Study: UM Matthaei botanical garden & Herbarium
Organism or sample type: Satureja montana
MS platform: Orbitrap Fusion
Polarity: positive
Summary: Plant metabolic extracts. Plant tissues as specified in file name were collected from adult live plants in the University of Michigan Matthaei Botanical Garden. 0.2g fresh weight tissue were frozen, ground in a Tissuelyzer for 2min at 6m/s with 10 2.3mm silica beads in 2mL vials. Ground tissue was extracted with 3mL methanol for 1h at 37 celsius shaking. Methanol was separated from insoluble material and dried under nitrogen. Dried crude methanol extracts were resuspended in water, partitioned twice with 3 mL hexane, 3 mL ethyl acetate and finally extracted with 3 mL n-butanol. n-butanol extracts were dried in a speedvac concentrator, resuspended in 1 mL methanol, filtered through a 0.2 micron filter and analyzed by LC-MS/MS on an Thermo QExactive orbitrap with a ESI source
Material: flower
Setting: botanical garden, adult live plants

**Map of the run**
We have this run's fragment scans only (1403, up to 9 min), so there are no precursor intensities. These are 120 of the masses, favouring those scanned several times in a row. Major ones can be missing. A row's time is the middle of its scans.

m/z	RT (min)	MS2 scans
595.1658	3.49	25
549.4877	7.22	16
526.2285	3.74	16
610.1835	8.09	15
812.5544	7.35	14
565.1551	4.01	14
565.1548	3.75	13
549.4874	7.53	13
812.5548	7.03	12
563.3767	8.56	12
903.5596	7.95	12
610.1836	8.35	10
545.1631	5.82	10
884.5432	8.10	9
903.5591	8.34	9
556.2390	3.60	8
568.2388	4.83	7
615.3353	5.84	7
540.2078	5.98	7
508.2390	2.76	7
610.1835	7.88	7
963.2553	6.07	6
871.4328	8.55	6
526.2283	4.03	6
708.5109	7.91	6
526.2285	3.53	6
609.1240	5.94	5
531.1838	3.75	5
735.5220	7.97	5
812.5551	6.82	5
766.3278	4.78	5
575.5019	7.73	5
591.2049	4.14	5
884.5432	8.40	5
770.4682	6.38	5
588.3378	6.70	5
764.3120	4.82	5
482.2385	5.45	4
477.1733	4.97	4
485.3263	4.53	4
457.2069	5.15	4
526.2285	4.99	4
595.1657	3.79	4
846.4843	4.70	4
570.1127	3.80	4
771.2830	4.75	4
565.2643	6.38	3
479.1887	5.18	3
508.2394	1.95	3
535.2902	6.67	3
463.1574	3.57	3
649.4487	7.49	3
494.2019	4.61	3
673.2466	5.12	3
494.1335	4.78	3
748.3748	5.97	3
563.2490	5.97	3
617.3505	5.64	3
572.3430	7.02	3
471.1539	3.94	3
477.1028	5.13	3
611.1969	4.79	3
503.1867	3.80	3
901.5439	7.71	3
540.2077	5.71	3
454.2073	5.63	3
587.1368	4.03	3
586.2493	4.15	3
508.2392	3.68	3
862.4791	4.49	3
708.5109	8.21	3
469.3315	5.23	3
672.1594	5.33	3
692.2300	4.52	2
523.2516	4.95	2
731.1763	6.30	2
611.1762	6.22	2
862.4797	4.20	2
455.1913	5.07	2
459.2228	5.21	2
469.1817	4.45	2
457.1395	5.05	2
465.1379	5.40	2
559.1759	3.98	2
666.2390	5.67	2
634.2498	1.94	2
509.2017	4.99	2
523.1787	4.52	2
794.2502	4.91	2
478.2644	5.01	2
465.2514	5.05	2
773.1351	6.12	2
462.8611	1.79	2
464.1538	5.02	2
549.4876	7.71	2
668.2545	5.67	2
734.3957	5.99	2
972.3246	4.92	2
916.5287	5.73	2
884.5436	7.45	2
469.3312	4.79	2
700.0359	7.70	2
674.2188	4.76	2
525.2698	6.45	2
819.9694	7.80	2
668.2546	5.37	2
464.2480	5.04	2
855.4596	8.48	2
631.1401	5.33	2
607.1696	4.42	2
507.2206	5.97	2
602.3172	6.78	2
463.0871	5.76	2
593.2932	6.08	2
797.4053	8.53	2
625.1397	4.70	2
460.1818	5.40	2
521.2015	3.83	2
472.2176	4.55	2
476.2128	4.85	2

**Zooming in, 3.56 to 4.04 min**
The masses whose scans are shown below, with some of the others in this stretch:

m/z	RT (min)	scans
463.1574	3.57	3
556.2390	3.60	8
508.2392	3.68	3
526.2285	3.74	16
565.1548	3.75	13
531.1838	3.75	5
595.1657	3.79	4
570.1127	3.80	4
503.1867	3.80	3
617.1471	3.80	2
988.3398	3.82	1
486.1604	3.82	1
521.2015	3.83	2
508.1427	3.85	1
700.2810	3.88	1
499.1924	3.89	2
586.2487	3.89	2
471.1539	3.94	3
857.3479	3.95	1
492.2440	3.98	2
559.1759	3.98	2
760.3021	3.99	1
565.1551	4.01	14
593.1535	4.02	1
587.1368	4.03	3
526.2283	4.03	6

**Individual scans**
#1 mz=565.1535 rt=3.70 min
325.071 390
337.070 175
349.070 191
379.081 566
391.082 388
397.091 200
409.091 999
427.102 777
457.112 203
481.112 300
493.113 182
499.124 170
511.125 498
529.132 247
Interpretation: Level 2: Isoschaftoside | C26H28O14 | [M+H]+ | O=c1cc(-c2ccc(O)cc2)oc2c(C3OC(CO)C(O)C(O)C3O)c(O)c(C3OCC(O)C(O)C3O)c(O)c12 Could also be Schaftoside (O=c1cc(-c2ccc(O)cc2)oc2c(C3OCC(O)C(O)C3O)c(O)c(C3OC(CO)C(O)C(O)C3O)c(O)c12).
Annotated peaks: 325.071: C18H13O6+; 337.070: C19H13O6+; 397.091: C21H17O8+ (loss of C5H12O6); 427.102: C22H19O9+ (loss of C4H10O5); 457.112: C23H21O10+ (loss of C3H8O4); 481.112: C25H21O10+; 493.113: C26H21O10+; 499.124: C25H23O11+; 511.125: C26H23O11+ (loss of 3 H2O); 529.132: C26H25O12+ (loss of 2 H2O)

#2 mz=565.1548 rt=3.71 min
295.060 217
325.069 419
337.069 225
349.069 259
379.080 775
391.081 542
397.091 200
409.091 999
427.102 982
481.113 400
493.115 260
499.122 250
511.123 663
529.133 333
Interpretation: Isoschaftoside, C26H28O14, [M+H]+, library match (level 2). SMILES O=c1cc(-c2ccc(O)cc2)oc2c(C3OC(CO)C(O)C(O)C3O)c(O)c(C3OCC(O)C(O)C3O)c(O)c12 Alternative with the same formula: Schaftoside (O=c1cc(-c2ccc(O)cc2)oc2c(C3OCC(O)C(O)C3O)c(O)c(C3OC(CO)C(O)C(O)C3O)c(O)c12).
Annotated peaks: 295.060: C17H11O5+; 325.069: C18H13O6+; 337.069: C19H13O6+; 397.091: C21H17O8+ (loss of C5H12O6); 427.102: C22H19O9+ (loss of C4H10O5); 481.113: C25H21O10+; 493.115: C26H21O10+; 499.122: C25H23O11+; 511.123: C26H23O11+ (loss of 3 H2O); 529.133: C26H25O12+ (loss of 2 H2O)

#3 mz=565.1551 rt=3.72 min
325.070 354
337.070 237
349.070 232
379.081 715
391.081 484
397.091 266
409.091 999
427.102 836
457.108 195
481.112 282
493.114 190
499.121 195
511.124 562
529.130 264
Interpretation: C26H28O14, seen as [M+H]+. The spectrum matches Isoschaftoside, O=c1cc(-c2ccc(O)cc2)oc2c(C3OC(CO)C(O)C(O)C3O)c(O)c(C3OCC(O)C(O)C3O)c(O)c12 (MSI level 2). Could also be Schaftoside (O=c1cc(-c2ccc(O)cc2)oc2c(C3OCC(O)C(O)C3O)c(O)c(C3OC(CO)C(O)C(O)C3O)c(O)c12). Compound class: Flavonoids.
Annotated peaks: 325.070: C18H13O6+; 337.070: C19H13O6+; 397.091: C21H17O8+ (loss of C5H12O6); 427.102: C22H19O9+ (loss of C4H10O5); 481.112: C25H21O10+; 493.114: C26H21O10+; 499.121: C25H23O11+; 511.124: C26H23O11+ (loss of 3 H2O)

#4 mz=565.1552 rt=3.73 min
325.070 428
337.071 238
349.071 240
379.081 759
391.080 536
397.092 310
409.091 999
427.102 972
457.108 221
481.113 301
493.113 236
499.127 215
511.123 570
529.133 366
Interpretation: Neutral formula C26H28O14 ([M+H]+); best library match Isoschaftoside, SMILES O=c1cc(-c2ccc(O)cc2)oc2c(C3OC(CO)C(O)C(O)C3O)c(O)c(C3OCC(O)C(O)C3O)c(O)c12. The isomer Schaftoside (O=c1cc(-c2ccc(O)cc2)oc2c(C3OCC(O)C(O)C3O)c(O)c(C3OC(CO)C(O)C(O)C3O)c(O)c12) fits about as well. Class: Flavonoids.
Annotated peaks: 325.070: C18H13O6+; 337.071: C19H13O6+; 397.092: C21H17O8+ (loss of C5H12O6); 427.102: C22H19O9+ (loss of C4H10O5); 481.113: C25H21O10+; 493.113: C26H21O10+; 511.123: C26H23O11+ (loss of 3 H2O); 529.133: C26H25O12+ (loss of 2 H2O)

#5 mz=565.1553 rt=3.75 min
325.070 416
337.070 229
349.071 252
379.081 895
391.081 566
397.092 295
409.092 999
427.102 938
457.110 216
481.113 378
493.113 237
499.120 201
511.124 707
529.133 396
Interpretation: C26H28O14, seen as [M+H]+. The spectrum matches Isoschaftoside, O=c1cc(-c2ccc(O)cc2)oc2c(C3OC(CO)C(O)C(O)C3O)c(O)c(C3OCC(O)C(O)C3O)c(O)c12 (MSI level 2). Ambiguous: Schaftoside (O=c1cc(-c2ccc(O)cc2)oc2c(C3OCC(O)C(O)C3O)c(O)c(C3OC(CO)C(O)C(O)C3O)c(O)c12) fits too.
Annotated peaks: 325.070: C18H13O6+; 337.070: C19H13O6+; 397.092: C21H17O8+ (loss of C5H12O6); 427.102: C22H19O9+ (loss of C4H10O5); 481.113: C25H21O10+; 493.113: C26H21O10+; 511.124: C26H23O11+ (loss of 3 H2O); 529.133: C26H25O12+ (loss of 2 H2O)

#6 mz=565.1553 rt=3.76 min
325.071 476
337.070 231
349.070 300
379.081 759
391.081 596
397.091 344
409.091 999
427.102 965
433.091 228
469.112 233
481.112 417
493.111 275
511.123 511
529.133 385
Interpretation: Level 2: Isoschaftoside | C26H28O14 | [M+H]+ | OC1C(O)C(CO)OC(c2c(O)c(C3OCC(O)C(O)C3O)c(O)c3c(=O)cc(-c4ccc(O)cc4)oc23)C1O The spectrum does not separate it from Schaftoside (O=c1cc(-c2ccc(O)cc2)oc2c(C3OCC(O)C(O)C3O)c(O)c(C3OC(CO)C(O)C(O)C3O)c(O)c12).
Annotated peaks: 325.071: C18H13O6+; 337.070: C19H13O6+; 397.091: C21H17O8+ (loss of C5H12O6); 427.102: C22H19O9+ (loss of C4H10O5); 433.091: C24H17O8+; 469.112: C24H21O10+; 481.112: C25H21O10+; 493.111: C26H21O10+; 511.123: C26H23O11+ (loss of 3 H2O); 529.133: C26H25O12+ (loss of 2 H2O)

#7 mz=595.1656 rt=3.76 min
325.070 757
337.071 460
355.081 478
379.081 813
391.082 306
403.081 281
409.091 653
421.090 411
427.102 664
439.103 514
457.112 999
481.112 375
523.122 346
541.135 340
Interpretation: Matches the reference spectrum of Vicenin 2. Formula C27H30O15, ion [M+H]+, structure O=c1cc(-c2ccc(O)cc2)oc2c(C3OC(CO)C(O)C(O)C3O)c(O)c(C3OC(CO)C(O)C(O)C3O)c(O)c12. No standard was run, so an isomer is possible. (Flavonoids).
Annotated peaks: 325.070: C18H13O6+; 337.071: C19H13O6+; 355.081: C19H15O7+; 427.102: C22H19O9+ (loss of C5H12O6); 457.112: C23H21O10+ (loss of C4H10O5); 481.112: C25H21O10+; 523.122: C27H23O11+; 541.135: C27H25O12+ (loss of 3 H2O)

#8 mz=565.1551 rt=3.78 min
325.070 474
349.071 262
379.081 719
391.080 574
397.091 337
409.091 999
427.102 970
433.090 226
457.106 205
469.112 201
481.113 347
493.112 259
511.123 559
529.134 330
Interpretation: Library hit: Isoschaftoside; C26H28O14; [M+H]+; O=c1cc(-c2ccc(O)cc2)oc2c(C3OC(CO)C(O)C(O)C3O)c(O)c(C3OCC(O)C(O)C3O)c(O)c12. Alternative with the same formula: Schaftoside (O=c1cc(-c2ccc(O)cc2)oc2c(C3OCC(O)C(O)C3O)c(O)c(C3OC(CO)C(O)C(O)C3O)c(O)c12). Compound class: Phenylpropanoids and polyketides / Flavonoids.
Annotated peaks: 325.070: C18H13O6+; 397.091: C21H17O8+ (loss of C5H12O6); 427.102: C22H19O9+ (loss of C4H10O5); 433.090: C24H17O8+; 469.112: C24H21O10+; 481.113: C25H21O10+; 493.112: C26H21O10+; 511.123: C26H23O11+ (loss of 3 H2O); 529.134: C26H25O12+ (loss of 2 H2O)

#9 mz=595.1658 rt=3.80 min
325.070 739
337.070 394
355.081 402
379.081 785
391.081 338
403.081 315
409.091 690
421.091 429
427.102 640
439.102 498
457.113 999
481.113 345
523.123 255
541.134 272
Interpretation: [M+H]+, C27H30O15, O=c1cc(-c2ccc(O)cc2)oc2c(C3OC(CO)C(O)C(O)C3O)c(O)c(C3OC(CO)C(O)C(O)C3O)c(O)c12, Vicenin 2 [level 2]. (Phenylpropanoids and polyketides > Flavonoids).
Annotated peaks: 325.070: C18H13O6+; 337.070: C19H13O6+; 355.081: C19H15O7+; 427.102: C22H19O9+ (loss of C5H12O6); 457.113: C23H21O10+ (loss of C4H10O5); 481.113: C25H21O10+; 523.123: C27H23O11+; 541.134: C27H25O12+ (loss of 3 H2O)

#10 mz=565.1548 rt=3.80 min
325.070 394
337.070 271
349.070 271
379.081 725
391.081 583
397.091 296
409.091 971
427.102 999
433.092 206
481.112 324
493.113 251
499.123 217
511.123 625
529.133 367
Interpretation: Isoschaftoside, C26H28O14, [M+H]+, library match (level 2). SMILES C1(O)C(c2c(O)c(C3OC(CO)C(O)C(O)C3O)c3oc(-c4ccc(O)cc4)cc(=O)c3c2O)OCC(O)C1O. (Phenylpropanoids and polyketides / Flavonoids).
Annotated peaks: 325.070: C18H13O6+; 337.070: C19H13O6+; 397.091: C21H17O8+ (loss of C5H12O6); 427.102: C22H19O9+ (loss of C4H10O5); 433.092: C24H17O8+; 481.112: C25H21O10+; 493.113: C26H21O10+; 499.123: C25H23O11+; 511.123: C26H23O11+ (loss of 3 H2O); 529.133: C26H25O12+ (loss of 2 H2O)

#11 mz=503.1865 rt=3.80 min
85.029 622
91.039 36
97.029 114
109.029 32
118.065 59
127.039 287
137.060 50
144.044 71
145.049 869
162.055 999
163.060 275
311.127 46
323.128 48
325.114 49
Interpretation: Tentative composition C24H32NaO10+. This ion alone may not settle the call. Confidence 0.54.
Annotated peaks: 85.029: C4H5O2+; 97.029: C5H5O2+; 127.039: C6H7O3+; 137.060: C8H9O2+; 145.049: C6H9O4+; 311.127: C19H19O4+; 325.114: C12H21O10+ (loss of C12H11Na)

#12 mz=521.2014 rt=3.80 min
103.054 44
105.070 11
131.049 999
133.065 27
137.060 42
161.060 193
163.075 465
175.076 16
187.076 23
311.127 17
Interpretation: Ion formula C26H33O11+; adduct and structure open. Confidence 1.00.
Annotated peaks: 103.054: C8H7+; 131.049: C9H7O+; 137.060: C8H9O2+; 161.060: C10H9O2+; 163.075: C10H11O2+

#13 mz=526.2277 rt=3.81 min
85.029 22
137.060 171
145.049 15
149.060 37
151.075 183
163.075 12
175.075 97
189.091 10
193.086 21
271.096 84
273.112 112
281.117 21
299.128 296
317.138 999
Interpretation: Tentatively 4,7'-Epoxy-3'-methoxy-4',5,9,9'-lignanetetrol 9'-glucoside, COc1cc(C2Oc3c(O)cc(CCCO)cc3C2COC2OC(CO)C(O)C(O)C2O)ccc1O or a related isomer (C25H32O11, [M+NH4]+). Confidence 0.52. Class: 2-arylbenzofuran flavonoids.
Ranked candidates for C25H32O11 [M+NH4]+: 4,7'-Epoxy-3'-methoxy-4',5,9,9'-lignanetetrol 9'-glucoside, COc1cc(C2Oc3c(O)cc(CCCO)cc3C2COC2OC(CO)C(O)C(O)C2O)ccc1O (28%); Massonianoside D, COc1cc(C2Oc3c(O)cc(CCCO)cc3C2CO)ccc1OC1OC(CO)C(O)C(O)C1O (4%); something else (68%)
Annotated peaks: 137.060: C8H9O2+; 151.075: C9H11O2+; 175.075: C11H11O2+; 271.096: C16H15O4+; 273.112: C16H17O4+; 299.128: C18H19O4+; 317.138: C18H21O5+

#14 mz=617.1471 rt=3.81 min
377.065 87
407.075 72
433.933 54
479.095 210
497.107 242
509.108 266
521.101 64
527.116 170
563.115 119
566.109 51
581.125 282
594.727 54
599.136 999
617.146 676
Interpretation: Elutes with scan 7, and the two masses fit one molecule, C27H30O15, as [M+H]+ there and [M+Na]+ here. [M+Na]+ of C27H30O15, probably Vicenin 2, O=c1cc(-c2ccc(O)cc2)oc2c(C3OC(CO)C(O)C(O)C3O)c(O)c(C3OC(CO)C(O)C(O)C3O)c(O)c12. Confidence 0.82. Class: Flavonoids.
Ranked candidates for C27H30O15 [M+Na]+: Vicenin 2, O=c1cc(-c2ccc(O)cc2)oc2c(C3OC(CO)C(O)C(O)C3O)c(O)c(C3OC(CO)C(O)C(O)C3O)c(O)c12 (82%); O=c1c(-c2ccc(O)cc2)coc2c(C3OC(CO)C(O)C(O)C3O)c(O)c(C3OC(CO)C(O)C(O)C3O)c(O)c12 (4%); something else (14%)
Annotated peaks: 407.075: C20H16NaO8+; 479.095: C23H20NaO10+ (loss of C4H10O5); 599.136: C27H28NaO14+ (loss of H2O); 617.146: C27H30NaO15+ precursor

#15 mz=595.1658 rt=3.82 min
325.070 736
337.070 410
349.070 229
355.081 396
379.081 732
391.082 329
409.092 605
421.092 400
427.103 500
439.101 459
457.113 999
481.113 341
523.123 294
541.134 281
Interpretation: Level 2: Vicenin 2 | C27H30O15 | [M+H]+ | O=c1cc(-c2ccc(O)cc2)oc2c(C3OC(CO)C(O)C(O)C3O)c(O)c(C3OC(CO)C(O)C(O)C3O)c(O)c12 Could also be 5,7-dihydroxy-3-(4-hydroxyphenyl)-6,8-bis[3,4,5-trihydroxy-6-(hydroxymethyl)oxan-2-yl]chromen-4-one (O=c1c(-c2ccc(O)cc2)coc2c(C3OC(CO)C(O)C(O)C3O)c(O)c(C3OC(CO)C(O)C(O)C3O)c(O)c12).
Annotated peaks: 325.070: C18H13O6+; 337.070: C19H13O6+; 355.081: C19H15O7+; 427.103: C22H19O9+ (loss of C5H12O6); 457.113: C23H21O10+ (loss of C4H10O5); 481.113: C25H21O10+; 523.123: C27H23O11+; 541.134: C27H25O12+ (loss of 3 H2O)

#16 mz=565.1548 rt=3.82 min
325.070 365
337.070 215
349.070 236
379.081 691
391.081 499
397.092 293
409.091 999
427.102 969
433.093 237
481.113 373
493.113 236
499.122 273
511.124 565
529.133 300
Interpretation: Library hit: Isoschaftoside; C26H28O14; [M+H]+; O=c1cc(-c2ccc(O)cc2)oc2c(C3OC(CO)C(O)C(O)C3O)c(O)c(C3OCC(O)C(O)C3O)c(O)c12. Could also be Schaftoside (O=c1cc(-c2ccc(O)cc2)oc2c(C3OCC(O)C(O)C3O)c(O)c(C3OC(CO)C(O)C(O)C3O)c(O)c12).
Annotated peaks: 325.070: C18H13O6+; 337.070: C19H13O6+; 397.092: C21H17O8+ (loss of C5H12O6); 427.102: C22H19O9+ (loss of C4H10O5); 433.093: C24H17O8+; 481.113: C25H21O10+; 493.113: C26H21O10+; 499.122: C25H23O11+; 511.124: C26H23O11+ (loss of 3 H2O); 529.133: C26H25O12+ (loss of 2 H2O)

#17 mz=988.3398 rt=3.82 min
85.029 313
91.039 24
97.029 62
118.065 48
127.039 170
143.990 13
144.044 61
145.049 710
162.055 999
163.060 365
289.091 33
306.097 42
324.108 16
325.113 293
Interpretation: Ion C42H58N3O24+, likely [2M+NH4]+ of C21H27NO12; structure open. This ion alone may not settle the call. Confidence 0.90.
Annotated peaks: 85.029: C4H5O2+; 97.029: C5H5O2+; 118.065: C8H8N+; 127.039: C6H7O3+; 144.044: C9H6NO+; 145.049: C6H9O4+; 162.055: C9H8NO2+; 306.097: C15H16NO6+; 325.113: C12H21O10+

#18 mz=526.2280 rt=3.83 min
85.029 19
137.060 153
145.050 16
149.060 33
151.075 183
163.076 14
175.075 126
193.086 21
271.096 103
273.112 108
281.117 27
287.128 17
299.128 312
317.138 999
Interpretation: Tentatively 4,7'-Epoxy-3'-methoxy-4',5,9,9'-lignanetetrol 9'-glucoside, COc1cc(C2Oc3c(O)cc(CCCO)cc3C2COC2OC(CO)C(O)C(O)C2O)ccc1O or a related isomer (C25H32O11, [M+NH4]+). Confidence 0.52. Class: 2-arylbenzofuran flavonoids.
Ranked candidates for C25H32O11 [M+NH4]+: 4,7'-Epoxy-3'-methoxy-4',5,9,9'-lignanetetrol 9'-glucoside, COc1cc(C2Oc3c(O)cc(CCCO)cc3C2COC2OC(CO)C(O)C(O)C2O)ccc1O (28%); Massonianoside D, COc1cc(C2Oc3c(O)cc(CCCO)cc3C2CO)ccc1OC1OC(CO)C(O)C(O)C1O (4%); something else (68%)
Annotated peaks: 137.060: C8H9O2+; 151.075: C9H11O2+; 175.075: C11H11O2+; 271.096: C16H15O4+; 273.112: C16H17O4+; 299.128: C18H19O4+; 317.138: C18H21O5+

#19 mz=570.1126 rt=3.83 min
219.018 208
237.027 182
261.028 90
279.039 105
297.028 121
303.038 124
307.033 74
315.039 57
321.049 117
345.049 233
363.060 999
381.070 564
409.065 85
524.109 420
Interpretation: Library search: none. Ranked ion formulas (unconfirmed): C20H28NO16S+, score 0.11.

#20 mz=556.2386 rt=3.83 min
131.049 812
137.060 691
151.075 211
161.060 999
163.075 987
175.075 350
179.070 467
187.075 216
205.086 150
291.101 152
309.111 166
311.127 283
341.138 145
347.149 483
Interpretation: Tentatively COc1cc(C(OC2OC(CO)C(O)C(O)C2O)C(CO)Oc2ccc(C=CCO)cc2OC)ccc1O or a related isomer (C26H34O12, [M+NH4]+). Confidence 0.53.
Annotated peaks: 131.049: C9H7O+; 137.060: C8H9O2+; 151.075: C9H11O2+; 161.060: C10H9O2+; 163.075: C10H11O2+; 175.075: C11H11O2+; 179.070: C10H11O3+; 187.075: C12H11O2+; 205.086: C12H13O3+; 291.101: C19H15O3+; 347.149: C19H23O6+

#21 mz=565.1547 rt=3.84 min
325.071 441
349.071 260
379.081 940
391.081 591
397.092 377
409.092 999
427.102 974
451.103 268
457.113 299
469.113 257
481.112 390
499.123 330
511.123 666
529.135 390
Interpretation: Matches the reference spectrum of Isoschaftoside. Formula C26H28O14, ion [M+H]+, structure O=c1cc(-c2ccc(O)cc2)oc2c(C3OC(CO)C(O)C(O)C3O)c(O)c(C3OCC(O)C(O)C3O)c(O)c12. Alternative with the same formula: Schaftoside (O=c1cc(-c2ccc(O)cc2)oc2c(C3OCC(O)C(O)C3O)c(O)c(C3OC(CO)C(O)C(O)C3O)c(O)c12). Compound class: Phenylpropanoids and polyketides > Flavonoids.
Annotated peaks: 325.071: C18H13O6+; 397.092: C21H17O8+ (loss of C5H12O6); 427.102: C22H19O9+ (loss of C4H10O5); 451.103: C24H19O9+; 469.113: C24H21O10+; 481.112: C25H21O10+; 499.123: C25H23O11+; 511.123: C26H23O11+ (loss of 3 H2O); 529.135: C26H25O12+ (loss of 2 H2O)

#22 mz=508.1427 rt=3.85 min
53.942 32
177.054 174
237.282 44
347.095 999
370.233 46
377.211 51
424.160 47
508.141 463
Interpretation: Tentative composition C21H27NNaO12+. Confidence 0.51.
Ranked candidates for C21H27NO12 [M+Na]+: O=C(OC1OC(CO)C(O)C(O)C1OC1OC(CO)C(O)C(O)C1O)c1c[nH]c2ccccc12 (14%); something else (86%)
Annotated peaks: 177.054: C10H9O3+; 347.095: C12H20NaO10+ (loss of C9H7NO2); 508.141: C21H27NNaO12+ precursor

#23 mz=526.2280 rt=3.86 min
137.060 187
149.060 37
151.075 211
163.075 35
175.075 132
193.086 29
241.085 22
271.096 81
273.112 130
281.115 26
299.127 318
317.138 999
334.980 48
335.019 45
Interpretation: Tentatively 4,7'-Epoxy-3'-methoxy-4',5,9,9'-lignanetetrol 9'-glucoside, COc1cc(C2Oc3c(O)cc(CCCO)cc3C2COC2OC(CO)C(O)C(O)C2O)ccc1O or a related isomer (C25H32O11, [M+NH4]+). Confidence 0.52.
Ranked candidates for C25H32O11 [M+NH4]+: 4,7'-Epoxy-3'-methoxy-4',5,9,9'-lignanetetrol 9'-glucoside, COc1cc(C2Oc3c(O)cc(CCCO)cc3C2COC2OC(CO)C(O)C(O)C2O)ccc1O (28%); Massonianoside D, COc1cc(C2Oc3c(O)cc(CCCO)cc3C2CO)ccc1OC1OC(CO)C(O)C(O)C1O (4%); something else (68%)
Annotated peaks: 137.060: C8H9O2+; 151.075: C9H11O2+; 175.075: C11H11O2+; 271.096: C16H15O4+; 273.112: C16H17O4+; 299.127: C18H19O4+; 317.138: C18H21O5+

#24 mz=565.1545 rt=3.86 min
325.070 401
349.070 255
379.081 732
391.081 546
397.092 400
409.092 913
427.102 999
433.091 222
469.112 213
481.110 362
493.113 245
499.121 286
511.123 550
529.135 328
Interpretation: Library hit: Isoschaftoside; C26H28O14; [M+H]+; Oc1c(C2OCC(O)C(O)C2O)c(O)c(C2OC(CO)C(O)C(O)C2O)c2oc(-c3ccc(O)cc3)cc(=O)c12. Class: Phenylpropanoids and polyketides / Flavonoids.
Annotated peaks: 325.070: C18H13O6+; 397.092: C21H17O8+ (loss of C5H12O6); 427.102: C22H19O9+ (loss of C4H10O5); 433.091: C24H17O8+; 469.112: C24H21O10+; 481.110: C25H21O10+; 493.113: C26H21O10+; 499.121: C25H23O11+; 511.123: C26H23O11+ (loss of 3 H2O); 529.135: C26H25O12+ (loss of 2 H2O)

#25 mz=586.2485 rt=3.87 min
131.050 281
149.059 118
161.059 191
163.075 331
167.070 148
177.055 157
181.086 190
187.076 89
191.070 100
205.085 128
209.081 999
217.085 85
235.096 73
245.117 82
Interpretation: Tentatively COc1cc(C=CCO)ccc1OC(CO)C(OC1OC(CO)C(O)C(O)C1O)c1cc(OC)c(O)c(OC)c1 or a related isomer (C27H36O13, [M+NH4]+). Confidence 0.52.
Ranked candidates for C27H36O13 [M+NH4]+: COc1cc(C=CCO)ccc1OC(CO)C(OC1OC(CO)C(O)C(O)C1O)c1cc(OC)c(O)c(OC)c1 (15%); COc1cc(C=CCO)ccc1OC(CO)C(O)c1cc(OC)c(OC2OC(CO)C(O)C(O)C2O)c(OC)c1 (7%); Guaiacylglycerol beta-sinapyl ether 7-O-glucoside, COc1cc(C(OC2OC(CO)C(O)C(O)C2O)C(CO)Oc2c(OC)cc(C=CCO)cc2OC)ccc1O (4%); Citrusin B, COc1cc(C(O)C(CO)Oc2c(OC)cc(C=CCO)cc2OC)ccc1OC1OC(CO)C(O)C(O)C1O (3%); something else (71%)
Annotated peaks: 131.050: C9H7O+; 149.059: C9H9O2+; 161.059: C10H9O2+; 163.075: C10H11O2+; 167.070: C9H11O3+; 177.055: C10H9O3+; 181.086: C10H13O3+; 187.076: C12H11O2+; 191.070: C11H11O3+; 205.085: C12H13O3+; 209.081: C11H13O4+; 217.085: C13H13O3+; 235.096: C13H15O4+; 245.117: C15H17O3+

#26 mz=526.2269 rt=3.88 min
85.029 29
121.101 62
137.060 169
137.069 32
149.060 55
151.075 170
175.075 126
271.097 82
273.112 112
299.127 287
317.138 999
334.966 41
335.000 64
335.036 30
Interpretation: Tentatively 4,7'-Epoxy-3'-methoxy-4',5,9,9'-lignanetetrol 9'-glucoside, COc1cc(C2Oc3c(O)cc(CCCO)cc3C2COC2OC(CO)C(O)C(O)C2O)ccc1O or a related isomer (C25H32O11, [M+NH4]+). Confidence 0.52. Class: 2-arylbenzofuran flavonoids.
Ranked candidates for C25H32O11 [M+NH4]+: 4,7'-Epoxy-3'-methoxy-4',5,9,9'-lignanetetrol 9'-glucoside, COc1cc(C2Oc3c(O)cc(CCCO)cc3C2COC2OC(CO)C(O)C(O)C2O)ccc1O (28%); Massonianoside D, COc1cc(C2Oc3c(O)cc(CCCO)cc3C2CO)ccc1OC1OC(CO)C(O)C(O)C1O (4%); something else (68%)
Annotated peaks: 121.101: C9H13+; 137.060: C8H9O2+; 149.060: C9H9O2+; 151.075: C9H11O2+; 175.075: C11H11O2+; 271.097: C16H15O4+; 273.112: C16H17O4+; 299.127: C18H19O4+; 317.138: C18H21O5+

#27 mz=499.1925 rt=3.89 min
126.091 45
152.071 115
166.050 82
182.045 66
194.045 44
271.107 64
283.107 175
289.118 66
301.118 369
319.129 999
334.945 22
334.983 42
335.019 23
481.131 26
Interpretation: Ion C22H31N2O11+, likely [M+H]+ of C22H30N2O11; structure open. Confidence 0.86.
Annotated peaks: 126.091: C7H12NO+; 152.071: C8H10NO2+; 166.050: C8H8NO3+; 182.045: C8H8NO4+; 194.045: C9H8NO4+; 271.107: C15H15N2O3+; 289.118: C15H17N2O4+; 301.118: C16H17N2O4+ (loss of C6H14O7); 319.129: C16H19N2O5+ (loss of C6H12O6)

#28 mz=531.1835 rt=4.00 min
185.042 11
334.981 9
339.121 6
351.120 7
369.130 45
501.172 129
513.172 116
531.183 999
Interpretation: Elutes with scan 13, and the two masses fit one molecule, C25H32O11, as [M+NH4]+ there and [M+Na]+ here. Without that clue: Tentatively Clemastanin A, COc1cc(C2Oc3c(OC4OC(CO)C(O)C(O)C4O)cc(CCCO)cc3C2CO)ccc1O or a related isomer (C25H32O11, [M+Na]+). Confidence 0.52.
Ranked candidates for C25H32O11 [M+Na]+: Clemastanin A, COc1cc(C2Oc3c(OC4OC(CO)C(O)C(O)C4O)cc(CCCO)cc3C2CO)ccc1O (7%); Massonianoside D, COc1cc(C2Oc3c(O)cc(CCCO)cc3C2CO)ccc1OC1OC(CO)C(O)C(O)C1O (5%); something else (88%)
Annotated peaks: 185.042: C6H10NaO5+; 351.120: C19H20NaO5+ (loss of C6H12O6); 369.130: C19H22NaO6+ (loss of C6H10O5); 501.172: C24H30NaO10+ (loss of CH2O); 513.172: C25H30NaO10+ (loss of H2O); 531.183: C25H32NaO11+ precursor

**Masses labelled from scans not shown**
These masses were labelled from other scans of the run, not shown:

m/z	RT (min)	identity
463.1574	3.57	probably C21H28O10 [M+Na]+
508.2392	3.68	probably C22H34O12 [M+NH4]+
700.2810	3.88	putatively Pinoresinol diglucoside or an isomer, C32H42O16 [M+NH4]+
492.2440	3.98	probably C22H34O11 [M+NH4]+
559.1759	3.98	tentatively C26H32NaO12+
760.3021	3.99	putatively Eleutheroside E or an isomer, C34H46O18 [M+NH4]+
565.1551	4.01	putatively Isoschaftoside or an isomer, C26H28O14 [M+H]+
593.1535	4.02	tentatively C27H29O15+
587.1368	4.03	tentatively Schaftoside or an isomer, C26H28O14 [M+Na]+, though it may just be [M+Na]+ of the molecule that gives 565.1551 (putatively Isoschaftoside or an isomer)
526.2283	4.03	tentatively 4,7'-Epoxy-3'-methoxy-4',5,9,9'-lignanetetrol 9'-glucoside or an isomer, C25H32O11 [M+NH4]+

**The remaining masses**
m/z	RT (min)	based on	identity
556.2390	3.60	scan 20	tentatively COc1cc(C(OC2OC(CO)C(O)C(O)C2O)C(CO)Oc2ccc(C=CCO)cc2OC)ccc1O or an isomer, C26H34O12 [M+NH4]+
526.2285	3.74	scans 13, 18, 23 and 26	tentatively 4,7'-Epoxy-3'-methoxy-4',5,9,9'-lignanetetrol 9'-glucoside or an isomer, C25H32O11 [M+NH4]+
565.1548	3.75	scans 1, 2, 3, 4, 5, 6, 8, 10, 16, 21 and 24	putatively Isoschaftoside or an isomer, C26H28O14 [M+H]+
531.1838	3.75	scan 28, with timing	tentatively Clemastanin A or an isomer, C25H32O11 [M+Na]+, though it may just be [M+Na]+ of the molecule that gives 526.2285 (C25H32O11)
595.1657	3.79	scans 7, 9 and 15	putatively Vicenin 2, C27H30O15 [M+H]+
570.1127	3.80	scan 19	not assigned
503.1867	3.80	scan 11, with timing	tentatively C24H32NaO10+, though it may just be [M+NH4]+ of the molecule that gives 988.3398 (C21H27NO12)
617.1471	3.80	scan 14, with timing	probably [M+Na]+ of the molecule that gives 595.1657 (putatively Vicenin 2)
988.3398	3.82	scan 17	probably C21H27NO12 [2M+NH4]+
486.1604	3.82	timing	probably [M+H]+ of the molecule that gives 988.3398 (C21H27NO12)
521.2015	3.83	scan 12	C26H33O11+
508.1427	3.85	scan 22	tentatively C21H27NNaO12+
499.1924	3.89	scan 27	probably C22H30N2O11 [M+H]+
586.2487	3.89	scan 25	tentatively COc1cc(C=CCO)ccc1OC(CO)C(OC1OC(CO)C(O)C(O)C1O)c1cc(OC)c(O)c(OC)c1 or an isomer, C27H36O13 [M+NH4]+
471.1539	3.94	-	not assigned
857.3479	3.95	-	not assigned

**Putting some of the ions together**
- At 3.79 min, 2 masses probably come from one molecule, putatively Vicenin 2 (C27H30O15): 595.1657 [M+H]+ and 617.1471 [M+Na]+.
- At 3.82 min, 2 masses probably come from one molecule, C21H27NO12: 988.3398 [2M+NH4]+ and 486.1604 [M+H]+.